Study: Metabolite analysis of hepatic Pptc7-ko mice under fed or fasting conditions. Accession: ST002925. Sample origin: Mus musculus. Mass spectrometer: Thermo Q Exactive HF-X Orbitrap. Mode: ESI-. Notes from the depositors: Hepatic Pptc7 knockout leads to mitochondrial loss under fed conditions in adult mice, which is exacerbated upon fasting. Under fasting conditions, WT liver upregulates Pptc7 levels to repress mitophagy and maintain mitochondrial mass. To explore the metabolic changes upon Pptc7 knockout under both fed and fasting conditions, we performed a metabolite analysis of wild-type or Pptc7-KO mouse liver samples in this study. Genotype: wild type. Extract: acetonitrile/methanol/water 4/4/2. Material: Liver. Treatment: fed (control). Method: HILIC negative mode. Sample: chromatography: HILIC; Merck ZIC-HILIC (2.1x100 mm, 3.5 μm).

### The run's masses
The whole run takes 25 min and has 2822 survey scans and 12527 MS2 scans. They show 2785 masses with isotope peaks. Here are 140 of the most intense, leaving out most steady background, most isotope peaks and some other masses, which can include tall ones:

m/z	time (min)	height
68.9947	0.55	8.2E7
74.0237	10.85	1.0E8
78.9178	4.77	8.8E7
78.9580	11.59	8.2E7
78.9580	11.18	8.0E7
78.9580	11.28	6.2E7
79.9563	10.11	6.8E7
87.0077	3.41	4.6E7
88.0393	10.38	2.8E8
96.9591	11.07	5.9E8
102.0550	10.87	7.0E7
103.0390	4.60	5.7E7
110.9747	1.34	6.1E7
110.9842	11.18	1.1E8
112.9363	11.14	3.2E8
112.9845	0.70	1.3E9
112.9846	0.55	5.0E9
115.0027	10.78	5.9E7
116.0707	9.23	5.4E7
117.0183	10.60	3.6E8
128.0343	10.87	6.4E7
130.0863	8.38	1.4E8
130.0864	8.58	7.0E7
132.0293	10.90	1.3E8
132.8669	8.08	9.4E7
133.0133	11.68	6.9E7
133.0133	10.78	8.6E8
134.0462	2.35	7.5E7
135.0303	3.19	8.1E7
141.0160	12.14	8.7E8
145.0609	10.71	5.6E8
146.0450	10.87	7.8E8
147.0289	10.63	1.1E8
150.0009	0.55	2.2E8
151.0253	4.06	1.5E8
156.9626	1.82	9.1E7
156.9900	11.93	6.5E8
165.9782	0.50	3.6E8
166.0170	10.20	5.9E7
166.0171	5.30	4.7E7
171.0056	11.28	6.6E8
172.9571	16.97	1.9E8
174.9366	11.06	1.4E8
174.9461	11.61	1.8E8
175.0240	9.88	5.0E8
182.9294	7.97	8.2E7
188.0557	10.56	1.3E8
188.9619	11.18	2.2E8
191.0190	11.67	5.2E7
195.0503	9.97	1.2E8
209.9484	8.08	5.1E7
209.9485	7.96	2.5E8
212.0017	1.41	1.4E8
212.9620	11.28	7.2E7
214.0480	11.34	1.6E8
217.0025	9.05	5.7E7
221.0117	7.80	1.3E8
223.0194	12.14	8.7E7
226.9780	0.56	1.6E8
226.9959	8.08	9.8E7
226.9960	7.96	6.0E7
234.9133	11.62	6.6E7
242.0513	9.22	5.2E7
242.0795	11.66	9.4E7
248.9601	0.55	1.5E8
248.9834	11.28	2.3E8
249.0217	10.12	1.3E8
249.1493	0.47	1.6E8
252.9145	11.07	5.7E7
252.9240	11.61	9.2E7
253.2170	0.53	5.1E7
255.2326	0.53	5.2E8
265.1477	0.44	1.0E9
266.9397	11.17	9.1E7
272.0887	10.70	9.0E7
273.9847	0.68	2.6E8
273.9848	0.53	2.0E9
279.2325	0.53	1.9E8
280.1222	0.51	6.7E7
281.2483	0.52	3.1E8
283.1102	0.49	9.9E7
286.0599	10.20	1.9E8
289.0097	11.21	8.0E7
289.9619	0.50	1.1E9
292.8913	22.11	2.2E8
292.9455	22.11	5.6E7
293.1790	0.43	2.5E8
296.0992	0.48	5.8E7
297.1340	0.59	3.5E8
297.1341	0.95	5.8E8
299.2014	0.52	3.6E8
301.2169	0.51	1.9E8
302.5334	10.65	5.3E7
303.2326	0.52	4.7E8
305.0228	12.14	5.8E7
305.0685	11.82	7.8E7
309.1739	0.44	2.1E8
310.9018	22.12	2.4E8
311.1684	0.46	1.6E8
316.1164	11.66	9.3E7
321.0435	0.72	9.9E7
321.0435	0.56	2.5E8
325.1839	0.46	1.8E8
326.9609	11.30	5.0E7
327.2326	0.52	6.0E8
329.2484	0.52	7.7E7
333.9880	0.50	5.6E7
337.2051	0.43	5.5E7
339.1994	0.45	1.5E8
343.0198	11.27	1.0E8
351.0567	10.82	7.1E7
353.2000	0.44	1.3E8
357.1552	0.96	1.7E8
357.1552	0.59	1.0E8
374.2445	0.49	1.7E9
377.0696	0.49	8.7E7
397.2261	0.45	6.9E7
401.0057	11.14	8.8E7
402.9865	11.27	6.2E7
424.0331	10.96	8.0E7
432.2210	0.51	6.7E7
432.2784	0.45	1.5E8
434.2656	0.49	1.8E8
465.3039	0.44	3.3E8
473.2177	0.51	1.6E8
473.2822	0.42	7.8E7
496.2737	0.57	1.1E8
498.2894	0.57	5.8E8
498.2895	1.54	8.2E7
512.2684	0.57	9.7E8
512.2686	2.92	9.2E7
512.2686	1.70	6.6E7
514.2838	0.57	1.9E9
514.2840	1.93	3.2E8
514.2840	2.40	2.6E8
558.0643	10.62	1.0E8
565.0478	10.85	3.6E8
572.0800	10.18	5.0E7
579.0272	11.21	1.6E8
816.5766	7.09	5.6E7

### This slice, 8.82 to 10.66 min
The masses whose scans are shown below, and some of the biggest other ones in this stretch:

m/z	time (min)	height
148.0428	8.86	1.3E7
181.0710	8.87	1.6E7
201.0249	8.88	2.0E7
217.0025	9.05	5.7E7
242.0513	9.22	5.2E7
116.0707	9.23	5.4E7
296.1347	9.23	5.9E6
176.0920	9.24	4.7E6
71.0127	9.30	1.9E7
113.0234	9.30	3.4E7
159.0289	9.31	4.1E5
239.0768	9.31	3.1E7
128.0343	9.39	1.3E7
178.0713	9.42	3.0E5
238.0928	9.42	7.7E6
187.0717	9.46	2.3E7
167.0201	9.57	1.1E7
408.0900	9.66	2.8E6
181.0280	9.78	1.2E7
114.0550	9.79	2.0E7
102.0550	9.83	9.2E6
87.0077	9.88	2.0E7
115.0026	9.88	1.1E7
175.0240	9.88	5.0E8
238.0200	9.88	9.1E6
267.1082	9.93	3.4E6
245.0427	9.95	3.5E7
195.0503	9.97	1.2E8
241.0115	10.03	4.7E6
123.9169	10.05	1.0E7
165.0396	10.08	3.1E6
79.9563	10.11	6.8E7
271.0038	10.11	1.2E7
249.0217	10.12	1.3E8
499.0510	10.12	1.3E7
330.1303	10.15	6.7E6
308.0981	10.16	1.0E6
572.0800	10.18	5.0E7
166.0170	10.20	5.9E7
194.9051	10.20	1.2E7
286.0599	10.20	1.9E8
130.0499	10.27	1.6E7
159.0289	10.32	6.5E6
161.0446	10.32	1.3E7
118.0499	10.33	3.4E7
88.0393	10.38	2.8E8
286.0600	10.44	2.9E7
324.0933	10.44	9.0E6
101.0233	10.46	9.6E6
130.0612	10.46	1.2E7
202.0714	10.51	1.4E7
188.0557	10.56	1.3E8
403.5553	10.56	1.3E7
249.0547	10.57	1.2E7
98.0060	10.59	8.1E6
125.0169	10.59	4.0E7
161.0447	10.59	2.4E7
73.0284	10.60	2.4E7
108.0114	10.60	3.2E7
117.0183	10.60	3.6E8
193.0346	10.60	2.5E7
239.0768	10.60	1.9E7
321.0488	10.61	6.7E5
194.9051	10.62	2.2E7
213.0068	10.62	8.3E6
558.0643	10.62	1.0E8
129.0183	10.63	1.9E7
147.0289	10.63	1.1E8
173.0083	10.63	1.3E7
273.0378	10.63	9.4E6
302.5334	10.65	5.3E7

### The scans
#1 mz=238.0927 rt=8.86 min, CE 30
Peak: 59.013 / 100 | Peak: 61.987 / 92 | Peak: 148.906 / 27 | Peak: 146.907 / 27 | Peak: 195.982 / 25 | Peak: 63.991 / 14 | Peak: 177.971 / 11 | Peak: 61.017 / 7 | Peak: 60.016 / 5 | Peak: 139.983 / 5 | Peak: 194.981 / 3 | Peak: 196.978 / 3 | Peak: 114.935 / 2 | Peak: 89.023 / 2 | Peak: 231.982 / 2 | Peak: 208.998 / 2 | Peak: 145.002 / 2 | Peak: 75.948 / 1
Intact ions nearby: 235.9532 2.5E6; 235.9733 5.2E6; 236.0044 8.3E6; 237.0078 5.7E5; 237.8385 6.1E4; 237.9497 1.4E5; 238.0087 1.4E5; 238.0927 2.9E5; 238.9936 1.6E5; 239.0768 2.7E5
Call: The ion is C8H16NO7-. This scan alone may not settle the call. Confidence 0.97. The spectrum may be mixed.
Peak assignments: 59.013 = C2H3O2-

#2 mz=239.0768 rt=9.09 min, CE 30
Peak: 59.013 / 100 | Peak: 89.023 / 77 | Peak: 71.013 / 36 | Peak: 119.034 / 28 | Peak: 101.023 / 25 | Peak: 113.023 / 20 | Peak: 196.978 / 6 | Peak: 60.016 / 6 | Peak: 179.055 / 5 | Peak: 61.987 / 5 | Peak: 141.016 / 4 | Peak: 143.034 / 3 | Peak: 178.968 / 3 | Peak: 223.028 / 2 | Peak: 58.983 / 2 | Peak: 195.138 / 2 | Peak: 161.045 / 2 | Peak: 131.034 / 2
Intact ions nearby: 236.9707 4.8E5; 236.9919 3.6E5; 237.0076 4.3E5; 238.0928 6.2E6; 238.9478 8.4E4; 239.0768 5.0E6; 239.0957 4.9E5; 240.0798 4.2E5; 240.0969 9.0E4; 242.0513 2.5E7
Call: The ion is C8H15O8-. Confidence 0.99.
Peak assignments: 59.013 = C2H3O2-; 71.013 = C3H3O2-; 89.023 = C3H5O3-; 101.023 = C4H5O3-; 113.023 = C5H5O3-; 119.034 = C4H7O4-; 179.055 = C6H11O6-

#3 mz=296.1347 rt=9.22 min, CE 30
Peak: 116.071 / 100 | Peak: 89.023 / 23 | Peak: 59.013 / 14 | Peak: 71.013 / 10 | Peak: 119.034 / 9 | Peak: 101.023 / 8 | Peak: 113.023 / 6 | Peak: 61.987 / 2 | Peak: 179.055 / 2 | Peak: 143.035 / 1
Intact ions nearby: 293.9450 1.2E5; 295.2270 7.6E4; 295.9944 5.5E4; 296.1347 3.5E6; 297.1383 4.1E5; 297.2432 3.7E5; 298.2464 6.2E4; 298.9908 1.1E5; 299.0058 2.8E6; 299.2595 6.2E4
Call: Best ion formula, uncertain: C11H22NO8-. Confidence 0.66.
Peak assignments: 59.013 = C2H3O2-; 71.013 = C3H3O2-; 89.023 = C3H5O3-; 101.023 = C4H5O3-; 113.023 = C5H5O3-; 116.071 = C5H10NO2-; 119.034 = C4H7O4-

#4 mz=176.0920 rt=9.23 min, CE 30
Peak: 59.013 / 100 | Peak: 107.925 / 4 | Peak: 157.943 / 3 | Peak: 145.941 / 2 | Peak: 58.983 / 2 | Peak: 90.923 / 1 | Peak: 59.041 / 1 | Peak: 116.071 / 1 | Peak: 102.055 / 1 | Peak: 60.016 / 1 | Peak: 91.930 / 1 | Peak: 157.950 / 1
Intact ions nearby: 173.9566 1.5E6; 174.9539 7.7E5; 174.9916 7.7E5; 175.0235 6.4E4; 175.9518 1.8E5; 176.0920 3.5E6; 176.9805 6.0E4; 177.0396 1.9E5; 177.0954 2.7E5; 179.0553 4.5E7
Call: The ion is C7H14NO4-. Confidence 0.94.
Peak assignments: 59.013 = C2H3O2-

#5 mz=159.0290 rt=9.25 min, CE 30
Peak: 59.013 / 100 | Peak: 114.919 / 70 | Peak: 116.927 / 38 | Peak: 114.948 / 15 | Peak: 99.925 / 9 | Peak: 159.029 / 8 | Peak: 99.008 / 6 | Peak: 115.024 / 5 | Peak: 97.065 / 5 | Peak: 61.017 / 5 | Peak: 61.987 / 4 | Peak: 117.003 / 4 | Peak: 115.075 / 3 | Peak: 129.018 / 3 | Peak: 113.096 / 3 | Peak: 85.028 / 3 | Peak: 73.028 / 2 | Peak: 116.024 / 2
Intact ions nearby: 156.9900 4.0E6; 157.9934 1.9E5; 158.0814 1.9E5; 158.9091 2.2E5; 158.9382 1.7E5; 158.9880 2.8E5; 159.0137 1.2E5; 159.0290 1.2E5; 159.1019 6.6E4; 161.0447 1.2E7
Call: Best ion formula, uncertain: C6H7O5-. The spectrum may be mixed.

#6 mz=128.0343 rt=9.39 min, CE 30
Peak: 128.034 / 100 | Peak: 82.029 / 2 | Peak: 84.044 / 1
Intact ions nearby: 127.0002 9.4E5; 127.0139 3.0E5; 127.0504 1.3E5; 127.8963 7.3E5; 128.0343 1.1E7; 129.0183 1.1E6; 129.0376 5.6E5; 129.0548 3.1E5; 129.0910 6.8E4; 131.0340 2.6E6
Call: The ion is C5H6NO3-. Confidence 1.00. Class: Carboxylic acids and derivatives.
Peak assignments: 82.029 = C4H4NO-; 84.044 = C4H6NO-; 128.034 = precursor

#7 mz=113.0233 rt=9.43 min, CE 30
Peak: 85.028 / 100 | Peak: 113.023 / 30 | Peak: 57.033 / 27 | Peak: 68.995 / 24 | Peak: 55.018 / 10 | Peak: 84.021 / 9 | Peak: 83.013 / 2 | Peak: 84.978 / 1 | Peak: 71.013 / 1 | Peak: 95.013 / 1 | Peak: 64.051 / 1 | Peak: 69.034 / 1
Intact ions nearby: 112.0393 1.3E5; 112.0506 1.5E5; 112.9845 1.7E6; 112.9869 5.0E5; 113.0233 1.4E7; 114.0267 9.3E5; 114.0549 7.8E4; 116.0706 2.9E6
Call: This mass peaks at the same time as that of scan 2, which has this ion among its fragments, so it may be a piece broken off in the ion source. Going by this scan only: The ion is C5H5O3-. Confidence 0.92.
Peak assignments: 55.018 = C3H3O-; 57.033 = C3H5O-; 85.028 = C4H5O2-; 113.023 = precursor

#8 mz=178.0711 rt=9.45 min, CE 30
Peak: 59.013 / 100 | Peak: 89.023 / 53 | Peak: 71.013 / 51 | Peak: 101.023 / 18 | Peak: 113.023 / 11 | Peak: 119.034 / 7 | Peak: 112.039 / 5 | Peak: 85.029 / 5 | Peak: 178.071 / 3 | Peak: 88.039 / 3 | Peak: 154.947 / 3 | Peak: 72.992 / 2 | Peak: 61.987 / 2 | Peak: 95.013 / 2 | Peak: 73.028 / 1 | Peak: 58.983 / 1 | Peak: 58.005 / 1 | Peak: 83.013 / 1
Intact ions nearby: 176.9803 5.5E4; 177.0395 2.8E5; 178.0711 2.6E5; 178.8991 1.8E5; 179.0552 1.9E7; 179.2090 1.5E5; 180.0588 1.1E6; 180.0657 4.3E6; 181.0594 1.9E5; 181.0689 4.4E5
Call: Likely formula C6H13NO5 ([M-H]-, ion C6H12NO5-). Confidence 0.98. Class: Organooxygen compounds.
Peak assignments: 59.013 = C2H3O2-; 71.013 = C3H3O2-; 85.029 = C4H5O2-; 89.023 = C3H5O3-; 101.023 = C4H5O3-; 112.039 = C5H6NO2-; 113.023 = C5H5O3-; 119.034 = C4H7O4-; 178.071 = precursor
Candidates for C6H13NO5 [M-H]-, with the chance of each: 2-amino-6-(hydroxymethyl)oxane-3,4,5-triol, NC1OC(CO)C(O)C(O)C1O: 0.18; 2-amino-2,5-bis(hydroxymethyl)oxolane-3,4-diol, NC1(CO)OC(CO)C(O)C1O: 0.12; Glucosamine, NC1C(O)OC(CO)C(O)C1O: 0.10; 3-amino-3-deoxy-glucopyranose, NC1C(O)C(O)OC(CO)C1O: 0.05; something else: 0.55

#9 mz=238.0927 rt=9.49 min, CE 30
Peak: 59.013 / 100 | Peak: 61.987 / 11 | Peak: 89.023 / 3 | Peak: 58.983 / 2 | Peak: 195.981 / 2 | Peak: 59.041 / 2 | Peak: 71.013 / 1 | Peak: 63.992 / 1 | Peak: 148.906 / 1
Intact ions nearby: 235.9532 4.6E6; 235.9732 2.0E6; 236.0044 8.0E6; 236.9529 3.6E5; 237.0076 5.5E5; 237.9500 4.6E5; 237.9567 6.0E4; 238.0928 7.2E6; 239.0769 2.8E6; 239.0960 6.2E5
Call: Elutes with scan 8, and the two masses fit one molecule, C6H13NO5, as [M-H]- there and [M+CH3COO]- here. So this ion is probably C8H16NO7-.
Peak assignments: 59.013 = C2H3O2-

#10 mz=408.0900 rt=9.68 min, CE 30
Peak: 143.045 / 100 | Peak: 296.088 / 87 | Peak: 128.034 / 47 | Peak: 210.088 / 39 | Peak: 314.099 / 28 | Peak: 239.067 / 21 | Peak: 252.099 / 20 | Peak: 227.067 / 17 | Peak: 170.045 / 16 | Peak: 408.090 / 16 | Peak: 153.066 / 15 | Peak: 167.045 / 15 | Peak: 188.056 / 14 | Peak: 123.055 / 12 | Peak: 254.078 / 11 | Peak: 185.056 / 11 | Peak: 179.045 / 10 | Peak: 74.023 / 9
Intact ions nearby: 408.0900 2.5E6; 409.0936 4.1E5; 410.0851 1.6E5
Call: Likely formula C14H23N3O7S2 ([M-H]-, ion C14H22N3O7S2-). Confidence 0.98.
Peak assignments: 74.023 = C2H4NO2-; 123.055 = C6H7N2O-; 128.034 = C5H6NO3-; 143.045 = C5H7N2O3-; 153.066 = C7H9N2O2-; 167.045 = C7H7N2O3-; 170.045 = C7H8NO4-; 179.045 = C8H7N2O3-; 185.056 = C7H9N2O4-; 408.090 = precursor
Candidates for C14H23N3O7S2 [M-H]-, with the chance of each: CSCSCC(NC(=O)C(CCC(=O)O)NC(C)=O)C(=O)NCC(=O)O: 0.05; CSCSCC(NC(=O)CCC(NC(C)=O)C(=O)O)C(=O)NCC(=O)O (in silico): 0.04; CCSSCC(NC(=O)CCC(NC(C)=O)C(=O)O)C(=O)NCC(=O)O (in silico): 0.03; something else: 0.88

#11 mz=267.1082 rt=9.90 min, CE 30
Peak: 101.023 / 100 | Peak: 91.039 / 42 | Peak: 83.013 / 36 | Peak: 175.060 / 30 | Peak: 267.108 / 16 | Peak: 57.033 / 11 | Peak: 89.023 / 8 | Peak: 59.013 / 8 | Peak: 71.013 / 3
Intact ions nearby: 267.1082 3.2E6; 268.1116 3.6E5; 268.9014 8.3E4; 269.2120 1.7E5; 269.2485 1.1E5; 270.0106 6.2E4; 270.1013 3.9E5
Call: The ion is C10H19O8-. Confidence 1.00.
Peak assignments: 57.033 = C3H5O-; 59.013 = C2H3O2-; 83.013 = C4H3O2-; 89.023 = C3H5O3-; 91.039 = C3H7O3-; 101.023 = C4H5O3-; 175.060 = C7H11O5-; 267.108 = precursor

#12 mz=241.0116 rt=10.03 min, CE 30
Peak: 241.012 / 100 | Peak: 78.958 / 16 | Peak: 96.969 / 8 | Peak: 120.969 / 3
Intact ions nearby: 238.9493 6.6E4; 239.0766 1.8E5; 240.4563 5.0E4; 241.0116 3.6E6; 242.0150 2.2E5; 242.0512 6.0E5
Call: Likely formula C6H11O8P ([M-H]-, ion C6H10O8P-). Confidence 0.99.
Peak assignments: 78.958 = O3P-; 96.969 = H2O4P-; 120.969 = C2H2O4P-; 241.012 = precursor
Candidates for C6H11O8P [M-H]-, with the chance of each: O=P1(O)OC2OC(C(O)CO)C(O)C2O1: 0.16; Inositol cyclic phosphate, O=P1(O)OC2C(O)C(O)C(O)C(O)C2O1: 0.10; O=P1(O)OC2OC(CO)C(O)C(O)C2O1: 0.06; something else: 0.68

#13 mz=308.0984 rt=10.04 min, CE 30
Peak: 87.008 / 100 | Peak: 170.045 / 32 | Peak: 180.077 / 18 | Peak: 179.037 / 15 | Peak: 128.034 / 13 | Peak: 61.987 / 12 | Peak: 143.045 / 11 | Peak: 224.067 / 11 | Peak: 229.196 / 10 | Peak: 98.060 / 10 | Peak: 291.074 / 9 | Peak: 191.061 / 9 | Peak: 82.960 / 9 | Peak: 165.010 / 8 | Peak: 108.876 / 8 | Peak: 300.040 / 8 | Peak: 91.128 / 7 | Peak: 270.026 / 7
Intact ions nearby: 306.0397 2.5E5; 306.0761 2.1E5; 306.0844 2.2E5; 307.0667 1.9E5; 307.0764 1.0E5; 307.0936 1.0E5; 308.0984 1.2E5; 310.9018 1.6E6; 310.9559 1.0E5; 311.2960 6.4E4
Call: The ion is C11H18NO9-. Confidence 0.96. Class: Organooxygen compounds.
Peak assignments: 87.008 = C3H3O3-; 98.060 = C5H8NO-; 128.034 = C5H6NO3-; 170.045 = C7H8NO4-

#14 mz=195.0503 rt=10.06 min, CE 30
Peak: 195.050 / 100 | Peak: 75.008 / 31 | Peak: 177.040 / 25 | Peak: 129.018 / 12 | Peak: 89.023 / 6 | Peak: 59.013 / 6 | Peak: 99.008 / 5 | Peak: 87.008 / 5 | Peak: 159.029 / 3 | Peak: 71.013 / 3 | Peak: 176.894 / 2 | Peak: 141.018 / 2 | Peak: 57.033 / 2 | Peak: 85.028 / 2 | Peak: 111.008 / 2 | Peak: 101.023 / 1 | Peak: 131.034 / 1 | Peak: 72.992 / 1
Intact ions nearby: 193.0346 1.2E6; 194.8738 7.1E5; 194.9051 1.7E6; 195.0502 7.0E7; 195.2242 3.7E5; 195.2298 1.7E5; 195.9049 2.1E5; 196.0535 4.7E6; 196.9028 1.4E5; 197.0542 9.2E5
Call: [M-H]- of C6H12O7. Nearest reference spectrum Gluconic acid, O=C(O)C(O)C(O)C(O)C(O)CO; the fit is partial, so an isomer is as likely. Compound class: Organic oxygen compounds > Organooxygen compounds.
Peak assignments: 57.033 = C3H5O-; 59.013 = C2H3O2-; 71.013 = C3H3O2-; 72.992 = C2HO3-; 75.008 = C2H3O3-; 85.028 = C4H5O2-; 87.008 = C3H3O3-; 89.023 = C3H5O3-; 99.008 = C4H3O3-; 101.023 = C4H5O3-; 111.008 = C5H3O3-; 129.018 = C5H5O4-; 141.018 = C6H5O4-; 159.029 = C6H7O5-; 177.040 = C6H9O6-; 195.050 = precursor

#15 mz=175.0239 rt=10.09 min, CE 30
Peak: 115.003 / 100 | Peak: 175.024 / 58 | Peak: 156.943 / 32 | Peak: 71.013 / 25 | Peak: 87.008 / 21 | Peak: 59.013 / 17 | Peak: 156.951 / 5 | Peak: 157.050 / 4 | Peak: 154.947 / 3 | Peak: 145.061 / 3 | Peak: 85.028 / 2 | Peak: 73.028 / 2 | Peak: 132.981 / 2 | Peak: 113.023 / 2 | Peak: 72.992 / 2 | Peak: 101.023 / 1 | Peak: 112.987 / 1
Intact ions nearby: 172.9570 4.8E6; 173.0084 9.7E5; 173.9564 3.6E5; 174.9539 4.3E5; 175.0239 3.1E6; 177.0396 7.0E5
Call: Neutral formula C6H8O6 ([M-H]-); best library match Ascorbic acid, SMILES O=C1OC(C(O)CO)C(O)=C1O. The spectrum does not separate it from OCC(O)c1oc(O)c(O)c1O. (Dihydrofurans).
Peak assignments: 59.013 = C2H3O2-; 71.013 = C3H3O2-; 72.992 = C2HO3-; 73.028 = C3H5O2-; 85.028 = C4H5O2-; 87.008 = C3H3O3-; 113.023 = C5H5O3-; 115.003 = C4H3O4-; 175.024 = precursor

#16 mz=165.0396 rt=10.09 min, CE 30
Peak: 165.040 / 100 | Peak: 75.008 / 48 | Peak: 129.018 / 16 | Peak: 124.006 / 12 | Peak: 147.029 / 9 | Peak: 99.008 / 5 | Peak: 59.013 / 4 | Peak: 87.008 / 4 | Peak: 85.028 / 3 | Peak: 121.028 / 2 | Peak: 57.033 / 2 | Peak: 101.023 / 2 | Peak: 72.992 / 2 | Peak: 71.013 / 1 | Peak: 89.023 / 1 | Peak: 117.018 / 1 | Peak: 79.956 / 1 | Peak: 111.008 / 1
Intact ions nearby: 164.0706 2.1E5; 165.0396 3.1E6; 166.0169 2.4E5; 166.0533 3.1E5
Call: The ion is C5H9O6-. Confidence 1.00. Class: Organooxygen compounds.
Peak assignments: 57.033 = C3H5O-; 59.013 = C2H3O2-; 75.008 = C2H3O3-; 85.028 = C4H5O2-; 87.008 = C3H3O3-; 99.008 = C4H3O3-; 129.018 = C5H5O4-; 147.029 = C5H7O5-; 165.040 = precursor

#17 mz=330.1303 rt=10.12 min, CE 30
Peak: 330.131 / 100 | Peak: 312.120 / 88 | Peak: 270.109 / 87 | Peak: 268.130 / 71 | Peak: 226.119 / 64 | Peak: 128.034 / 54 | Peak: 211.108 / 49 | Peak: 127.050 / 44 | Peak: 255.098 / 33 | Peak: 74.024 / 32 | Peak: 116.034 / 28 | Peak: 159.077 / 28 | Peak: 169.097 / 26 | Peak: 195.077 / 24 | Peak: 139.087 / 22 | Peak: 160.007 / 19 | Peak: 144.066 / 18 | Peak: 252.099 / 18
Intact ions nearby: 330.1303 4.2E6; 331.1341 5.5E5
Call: The ion is C13H20N3O7-. Confidence 0.99.
Peak assignments: 74.024 = C2H4NO2-; 116.034 = C4H6NO3-; 127.050 = C5H7N2O2-; 128.034 = C5H6NO3-; 139.087 = C7H11N2O-; 144.066 = C6H10NO3-; 159.077 = C6H11N2O3-; 169.097 = C8H13N2O2-; 195.077 = C9H11N2O3-; 211.108 = C10H15N2O3-; 255.098 = C11H15N2O5-; 268.130 = C12H18N3O4-; 312.120 = C13H18N3O6-; 330.131 = precursor

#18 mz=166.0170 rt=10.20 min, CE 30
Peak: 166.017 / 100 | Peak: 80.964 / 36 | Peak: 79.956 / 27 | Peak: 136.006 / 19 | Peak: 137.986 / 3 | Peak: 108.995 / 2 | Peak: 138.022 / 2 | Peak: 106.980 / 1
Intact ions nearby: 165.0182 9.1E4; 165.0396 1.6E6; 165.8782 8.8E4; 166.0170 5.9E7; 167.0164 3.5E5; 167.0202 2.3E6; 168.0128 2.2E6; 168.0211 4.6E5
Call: The ion is C4H8NO4S-. Confidence 1.00. Class: Organic sulfonic acids and derivatives.
Peak assignments: 80.964 = HO3S-; 108.995 = C2H5O3S-; 136.006 = C3H6NO3S-; 137.986 = C2H4NO4S-; 138.022 = C3H8NO3S-; 166.017 = precursor

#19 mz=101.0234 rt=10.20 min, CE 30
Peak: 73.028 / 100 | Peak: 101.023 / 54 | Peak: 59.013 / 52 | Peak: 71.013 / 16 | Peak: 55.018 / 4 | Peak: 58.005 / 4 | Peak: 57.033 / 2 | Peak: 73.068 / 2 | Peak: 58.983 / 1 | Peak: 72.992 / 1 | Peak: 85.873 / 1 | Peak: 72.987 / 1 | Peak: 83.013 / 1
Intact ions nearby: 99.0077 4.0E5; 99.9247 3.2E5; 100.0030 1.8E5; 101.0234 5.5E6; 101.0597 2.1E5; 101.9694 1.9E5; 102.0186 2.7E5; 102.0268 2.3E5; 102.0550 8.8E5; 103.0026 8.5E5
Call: Level 3: related to the [M-H]- ion of 1,2,4-Butanetriol, OCCC(O)CO, with -H4 (-4.0313 Da). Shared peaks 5, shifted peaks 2. Ion C4H5O3-, neutral C4H6O3. Likely change: four fewer hydrogens (two more double bonds or rings). The scaffold is a hypothesis.
Peak assignments: 55.018 = C3H3O-; 57.033 = C3H5O-; 59.013 = C2H3O2-; 71.013 = C3H3O2-; 73.028 = C3H5O2-; 83.013 = C4H3O2-; 101.023 = precursor

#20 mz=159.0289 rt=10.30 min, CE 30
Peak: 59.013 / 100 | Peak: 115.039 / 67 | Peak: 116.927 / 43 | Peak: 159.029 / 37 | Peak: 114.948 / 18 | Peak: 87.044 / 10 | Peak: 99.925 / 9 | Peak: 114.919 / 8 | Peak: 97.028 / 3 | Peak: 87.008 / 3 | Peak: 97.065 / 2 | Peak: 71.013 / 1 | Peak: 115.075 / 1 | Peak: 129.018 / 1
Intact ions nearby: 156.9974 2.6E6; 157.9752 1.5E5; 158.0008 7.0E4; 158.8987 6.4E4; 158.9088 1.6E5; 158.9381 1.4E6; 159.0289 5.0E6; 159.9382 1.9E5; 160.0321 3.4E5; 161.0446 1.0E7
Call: [M-H]-, C6H8O5, C(=O)(O)CCCC(=O)C(=O)O, 2-oxoadipate [level 2]. (Organic acids and derivatives / Keto acids and derivatives).
Peak assignments: 59.013 = C2H3O2- acetate or sugar cross-ring ion; 71.013 = C3H3O2-; 87.008 = C3H3O3-; 87.044 = C4H7O2- (piece *CCCC(=O)O); 97.028 = C5H5O2-; 115.039 = C5H7O3-; 159.029 = precursor

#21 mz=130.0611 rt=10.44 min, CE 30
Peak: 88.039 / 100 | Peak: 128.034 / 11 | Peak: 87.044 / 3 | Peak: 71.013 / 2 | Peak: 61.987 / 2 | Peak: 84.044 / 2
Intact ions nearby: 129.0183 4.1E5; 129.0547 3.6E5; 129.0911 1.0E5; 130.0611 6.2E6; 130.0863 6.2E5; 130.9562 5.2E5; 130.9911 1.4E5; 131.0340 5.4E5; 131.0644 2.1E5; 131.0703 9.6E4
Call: Likely formula C4H9N3O2 ([M-H]-, ion C4H8N3O2-). Confidence 1.00. Class: Carboxylic acids and derivatives.
Peak assignments: 88.039 = C3H6NO2-
Candidates for C4H9N3O2 [M-H]-, with the chance of each: 2-carbamimidamidopropanoic acid, CC(NC(=N)N)C(=O)O: 0.10; Creatine, CN(CC(=O)O)C(=N)N: 0.08; something else: 0.82

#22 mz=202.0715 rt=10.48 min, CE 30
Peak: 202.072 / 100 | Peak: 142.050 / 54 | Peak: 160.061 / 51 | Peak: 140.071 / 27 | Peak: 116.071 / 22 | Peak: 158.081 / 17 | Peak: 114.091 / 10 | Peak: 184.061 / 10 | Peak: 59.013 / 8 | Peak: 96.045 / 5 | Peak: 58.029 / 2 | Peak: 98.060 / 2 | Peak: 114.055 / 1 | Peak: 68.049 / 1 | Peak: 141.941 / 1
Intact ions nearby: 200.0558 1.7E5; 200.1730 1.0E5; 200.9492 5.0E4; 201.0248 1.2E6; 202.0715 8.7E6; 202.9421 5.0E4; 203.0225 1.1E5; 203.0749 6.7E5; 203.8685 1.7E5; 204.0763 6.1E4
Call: The ion is C8H12NO5-. Confidence 1.00. Class: Carboxylic acids and derivatives.
Peak assignments: 59.013 = C2H3O2-; 96.045 = C5H6NO-; 114.091 = C6H12NO-; 116.071 = C5H10NO2-; 140.071 = C7H10NO2-; 142.050 = C6H8NO3-; 158.081 = C7H12NO3-; 160.061 = C6H10NO4-; 184.061 = C8H10NO4-; 202.072 = precursor

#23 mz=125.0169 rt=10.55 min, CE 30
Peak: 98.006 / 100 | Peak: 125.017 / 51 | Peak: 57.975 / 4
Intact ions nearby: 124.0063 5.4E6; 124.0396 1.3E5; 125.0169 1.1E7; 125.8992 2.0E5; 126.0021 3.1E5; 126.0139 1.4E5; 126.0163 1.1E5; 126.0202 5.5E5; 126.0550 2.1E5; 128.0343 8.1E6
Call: Likely formula C5H6N2S ([M-H]-, ion C5H5N2S-). Confidence 0.99.
Peak assignments: 57.975 = CNS-; 98.006 = C4H4NS-; 125.017 = precursor
Candidates for C5H6N2S [M-H]-, with the chance of each: 2-isothiocyanato-2-methylpropanenitrile, CC(C)(C#N)N=C=S: 0.07; CCC(C#N)SC#N (in silico): 0.04; something else: 0.89

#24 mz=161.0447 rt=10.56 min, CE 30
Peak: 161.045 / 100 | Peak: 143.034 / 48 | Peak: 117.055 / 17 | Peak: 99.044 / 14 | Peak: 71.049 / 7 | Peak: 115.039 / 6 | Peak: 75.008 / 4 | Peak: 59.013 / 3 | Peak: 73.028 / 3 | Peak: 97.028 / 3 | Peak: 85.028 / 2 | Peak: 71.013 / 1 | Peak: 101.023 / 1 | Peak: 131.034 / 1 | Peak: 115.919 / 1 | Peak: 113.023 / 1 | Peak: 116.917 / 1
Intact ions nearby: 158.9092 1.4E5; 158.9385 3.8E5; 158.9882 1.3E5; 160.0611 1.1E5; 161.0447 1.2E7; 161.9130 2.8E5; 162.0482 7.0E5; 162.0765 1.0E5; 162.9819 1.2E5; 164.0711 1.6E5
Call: The ion is C6H9O5-. Confidence 1.00. Class: Fatty Acyls.
Peak assignments: 59.013 = C2H3O2-; 71.049 = C4H7O-; 73.028 = C3H5O2-; 75.008 = C2H3O3-; 97.028 = C5H5O2-; 99.044 = C5H7O2-; 115.039 = C5H7O3-; 117.055 = C5H9O3-; 143.034 = C6H7O4-; 161.045 = precursor

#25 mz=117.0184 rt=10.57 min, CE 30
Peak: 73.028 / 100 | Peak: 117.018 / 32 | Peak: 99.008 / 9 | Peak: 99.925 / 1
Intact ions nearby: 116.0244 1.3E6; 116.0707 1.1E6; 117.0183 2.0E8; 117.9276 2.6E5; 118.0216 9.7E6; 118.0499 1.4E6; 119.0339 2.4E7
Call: The ion is C4H5O4-. Confidence 1.00.
Peak assignments: 73.028 = C3H5O2-; 99.008 = C4H3O3-; 117.018 = precursor

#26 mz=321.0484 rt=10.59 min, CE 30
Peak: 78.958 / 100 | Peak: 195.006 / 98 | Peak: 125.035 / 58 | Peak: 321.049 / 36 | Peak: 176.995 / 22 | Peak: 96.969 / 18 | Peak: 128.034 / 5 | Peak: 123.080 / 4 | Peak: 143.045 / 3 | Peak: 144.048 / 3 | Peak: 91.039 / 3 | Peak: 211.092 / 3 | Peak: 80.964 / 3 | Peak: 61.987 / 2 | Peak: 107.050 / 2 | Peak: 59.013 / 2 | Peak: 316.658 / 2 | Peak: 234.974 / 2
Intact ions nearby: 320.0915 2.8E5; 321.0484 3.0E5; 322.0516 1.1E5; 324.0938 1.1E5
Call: C10H15N2O8P, seen as [M-H]-. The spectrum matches Thymidine 5'-monophosphate, O1C(COP(=O)(O)O)C(O)CC1n1cc(C)c(O)nc1=O (MSI level 2). (Nucleosides, nucleotides, and analogues / Pyrimidine nucleotides).
Peak assignments: 78.958 = O3P- metaphosphate; 96.969 = H2O4P- dihydrogen phosphate; 125.035 = C5H5N2O2- (piece *n1cc(C)c(O)nc1=O); 176.995 = C5H6O5P-; 195.006 = C5H8O6P- (piece *C1CC(O)C(COP(=O)(O)O)O1); 321.049 = precursor

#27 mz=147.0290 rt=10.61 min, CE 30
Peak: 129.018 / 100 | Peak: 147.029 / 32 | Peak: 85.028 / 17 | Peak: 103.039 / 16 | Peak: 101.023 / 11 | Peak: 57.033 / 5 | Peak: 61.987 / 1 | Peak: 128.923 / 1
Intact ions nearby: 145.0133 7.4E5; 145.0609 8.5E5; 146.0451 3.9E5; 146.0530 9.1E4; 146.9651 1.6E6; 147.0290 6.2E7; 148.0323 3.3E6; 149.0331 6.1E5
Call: The ion is C5H7O5-. Confidence 0.92. Class: Hydroxy acids and derivatives.
Peak assignments: 57.033 = C3H5O-; 85.028 = C4H5O2-; 101.023 = C4H5O3-; 103.039 = C4H7O3-; 129.018 = C5H5O4-; 147.029 = precursor

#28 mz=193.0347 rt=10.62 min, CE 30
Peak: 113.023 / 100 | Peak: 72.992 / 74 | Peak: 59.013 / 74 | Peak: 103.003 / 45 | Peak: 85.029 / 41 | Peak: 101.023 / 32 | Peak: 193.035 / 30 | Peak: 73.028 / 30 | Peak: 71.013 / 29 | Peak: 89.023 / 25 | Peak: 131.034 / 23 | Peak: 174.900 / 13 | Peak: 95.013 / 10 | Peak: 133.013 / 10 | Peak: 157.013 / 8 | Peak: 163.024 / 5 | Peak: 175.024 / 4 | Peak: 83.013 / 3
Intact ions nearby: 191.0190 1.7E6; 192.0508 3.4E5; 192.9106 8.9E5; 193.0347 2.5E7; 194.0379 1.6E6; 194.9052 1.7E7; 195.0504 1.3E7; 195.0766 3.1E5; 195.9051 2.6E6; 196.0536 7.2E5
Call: The ion is C6H9O7-. Confidence 1.00. Class: Organooxygen compounds.
Peak assignments: 59.013 = C2H3O2-; 71.013 = C3H3O2-; 72.992 = C2HO3-; 73.028 = C3H5O2-; 85.029 = C4H5O2-; 89.023 = C3H5O3-; 95.013 = C5H3O2-; 101.023 = C4H5O3-; 103.003 = C3H3O4-; 113.023 = C5H5O3-; 131.034 = C5H7O4-; 133.013 = C4H5O5-; 157.013 = C6H5O5-; 163.024 = C5H7O6-; 175.024 = C6H7O6-; 193.035 = precursor

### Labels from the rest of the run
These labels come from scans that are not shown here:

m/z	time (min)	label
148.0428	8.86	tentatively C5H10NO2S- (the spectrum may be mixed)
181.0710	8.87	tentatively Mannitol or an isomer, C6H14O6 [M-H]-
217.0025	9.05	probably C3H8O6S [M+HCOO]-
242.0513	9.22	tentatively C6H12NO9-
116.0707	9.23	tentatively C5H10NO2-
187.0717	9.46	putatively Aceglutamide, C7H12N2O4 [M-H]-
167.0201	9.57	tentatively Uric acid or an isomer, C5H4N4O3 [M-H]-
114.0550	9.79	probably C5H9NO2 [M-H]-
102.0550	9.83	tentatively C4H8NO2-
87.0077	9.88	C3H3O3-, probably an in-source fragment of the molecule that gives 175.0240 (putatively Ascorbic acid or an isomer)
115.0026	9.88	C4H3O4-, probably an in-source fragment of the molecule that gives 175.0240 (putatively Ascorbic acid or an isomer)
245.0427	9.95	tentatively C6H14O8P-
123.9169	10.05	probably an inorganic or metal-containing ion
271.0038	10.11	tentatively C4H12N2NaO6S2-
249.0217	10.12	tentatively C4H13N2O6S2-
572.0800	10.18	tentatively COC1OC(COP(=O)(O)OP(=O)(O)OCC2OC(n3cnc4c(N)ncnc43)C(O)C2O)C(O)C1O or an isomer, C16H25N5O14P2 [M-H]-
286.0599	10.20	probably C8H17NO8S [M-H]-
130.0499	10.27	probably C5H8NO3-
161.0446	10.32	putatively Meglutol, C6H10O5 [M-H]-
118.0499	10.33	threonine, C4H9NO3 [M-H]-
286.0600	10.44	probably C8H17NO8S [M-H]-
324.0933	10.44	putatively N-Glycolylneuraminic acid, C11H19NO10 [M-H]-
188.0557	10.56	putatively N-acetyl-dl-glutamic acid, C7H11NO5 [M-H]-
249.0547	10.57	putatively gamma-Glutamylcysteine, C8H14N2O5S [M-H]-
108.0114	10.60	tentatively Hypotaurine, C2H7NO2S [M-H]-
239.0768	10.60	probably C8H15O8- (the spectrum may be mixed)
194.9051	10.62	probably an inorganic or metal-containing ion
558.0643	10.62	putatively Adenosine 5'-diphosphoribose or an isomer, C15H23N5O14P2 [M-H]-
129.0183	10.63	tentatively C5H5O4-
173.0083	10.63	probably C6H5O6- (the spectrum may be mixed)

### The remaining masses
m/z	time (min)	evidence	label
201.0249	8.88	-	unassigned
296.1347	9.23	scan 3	tentatively C11H22NO8-
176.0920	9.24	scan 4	C7H14NO4-
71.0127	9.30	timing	probably an in-source fragment of the molecule that gives 239.0768 (C8H15O8-)
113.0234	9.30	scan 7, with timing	C5H5O3-, probably an in-source fragment of the molecule that gives 239.0768 (C8H15O8-)
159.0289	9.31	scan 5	tentatively C6H7O5- (the spectrum may be mixed)
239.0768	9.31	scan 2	C8H15O8-
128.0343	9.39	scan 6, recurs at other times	C5H6NO3- (perhaps background, or a peak's tail)
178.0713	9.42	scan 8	probably C6H13NO5 [M-H]-
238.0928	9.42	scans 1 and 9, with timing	probably [M+CH3COO]- of the molecule that gives 178.0713 (C6H13NO5)
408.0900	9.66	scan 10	probably C14H23N3O7S2 [M-H]-
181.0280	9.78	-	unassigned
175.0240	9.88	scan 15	putatively Ascorbic acid or an isomer, C6H8O6 [M-H]-
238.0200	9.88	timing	probably [M+NO3]- of the molecule that gives 175.0240 (putatively Ascorbic acid or an isomer)
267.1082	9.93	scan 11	C10H19O8-
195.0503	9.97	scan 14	tentatively Gluconic acid or an isomer, C6H12O7 [M-H]-
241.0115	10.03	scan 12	probably C6H11O8P [M-H]-
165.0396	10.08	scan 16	C5H9O6-
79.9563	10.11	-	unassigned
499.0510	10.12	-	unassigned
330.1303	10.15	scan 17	C13H20N3O7-
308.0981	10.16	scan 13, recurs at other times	C11H18NO9- (perhaps background, or a peak's tail)
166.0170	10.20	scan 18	C4H8NO4S-
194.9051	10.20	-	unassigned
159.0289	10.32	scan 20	putatively 2-oxoadipate, C6H8O5 [M-H]-
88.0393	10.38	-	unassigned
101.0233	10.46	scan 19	probably C4H6O3 [M-H]-
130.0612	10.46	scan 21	probably C4H9N3O2 [M-H]-
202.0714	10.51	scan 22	C8H12NO5-
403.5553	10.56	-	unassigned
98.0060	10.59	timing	probably an in-source fragment of the molecule that gives 125.0169 (C5H6N2S)
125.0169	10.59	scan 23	probably C5H6N2S [M-H]-
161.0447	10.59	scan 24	C6H9O5-
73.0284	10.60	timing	probably an in-source fragment of the molecule that gives 193.0346 (C6H9O7-)
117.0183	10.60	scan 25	C4H5O4-
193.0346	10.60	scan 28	C6H9O7-
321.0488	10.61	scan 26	putatively Thymidine 5'-monophosphate, C10H15N2O8P [M-H]-
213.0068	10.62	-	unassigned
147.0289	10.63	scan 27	C5H7O5-
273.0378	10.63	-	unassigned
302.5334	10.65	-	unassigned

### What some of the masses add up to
- At 9.42 min, 2 masses probably come from one molecule, C6H13NO5: 178.0713 [M-H]- and 238.0928 [M+CH3COO]-.
- At 9.88 min, 4 masses probably come from one molecule, putatively Ascorbic acid or an isomer (C6H8O6): 175.0240 [M-H]-, 238.0200 [M+NO3]-, 87.0077 fragment and 115.0026 fragment.
- At 10.59 min, 2 masses probably come from one molecule, C5H6N2S: 125.0169 [M-H]- and 98.0060 fragment.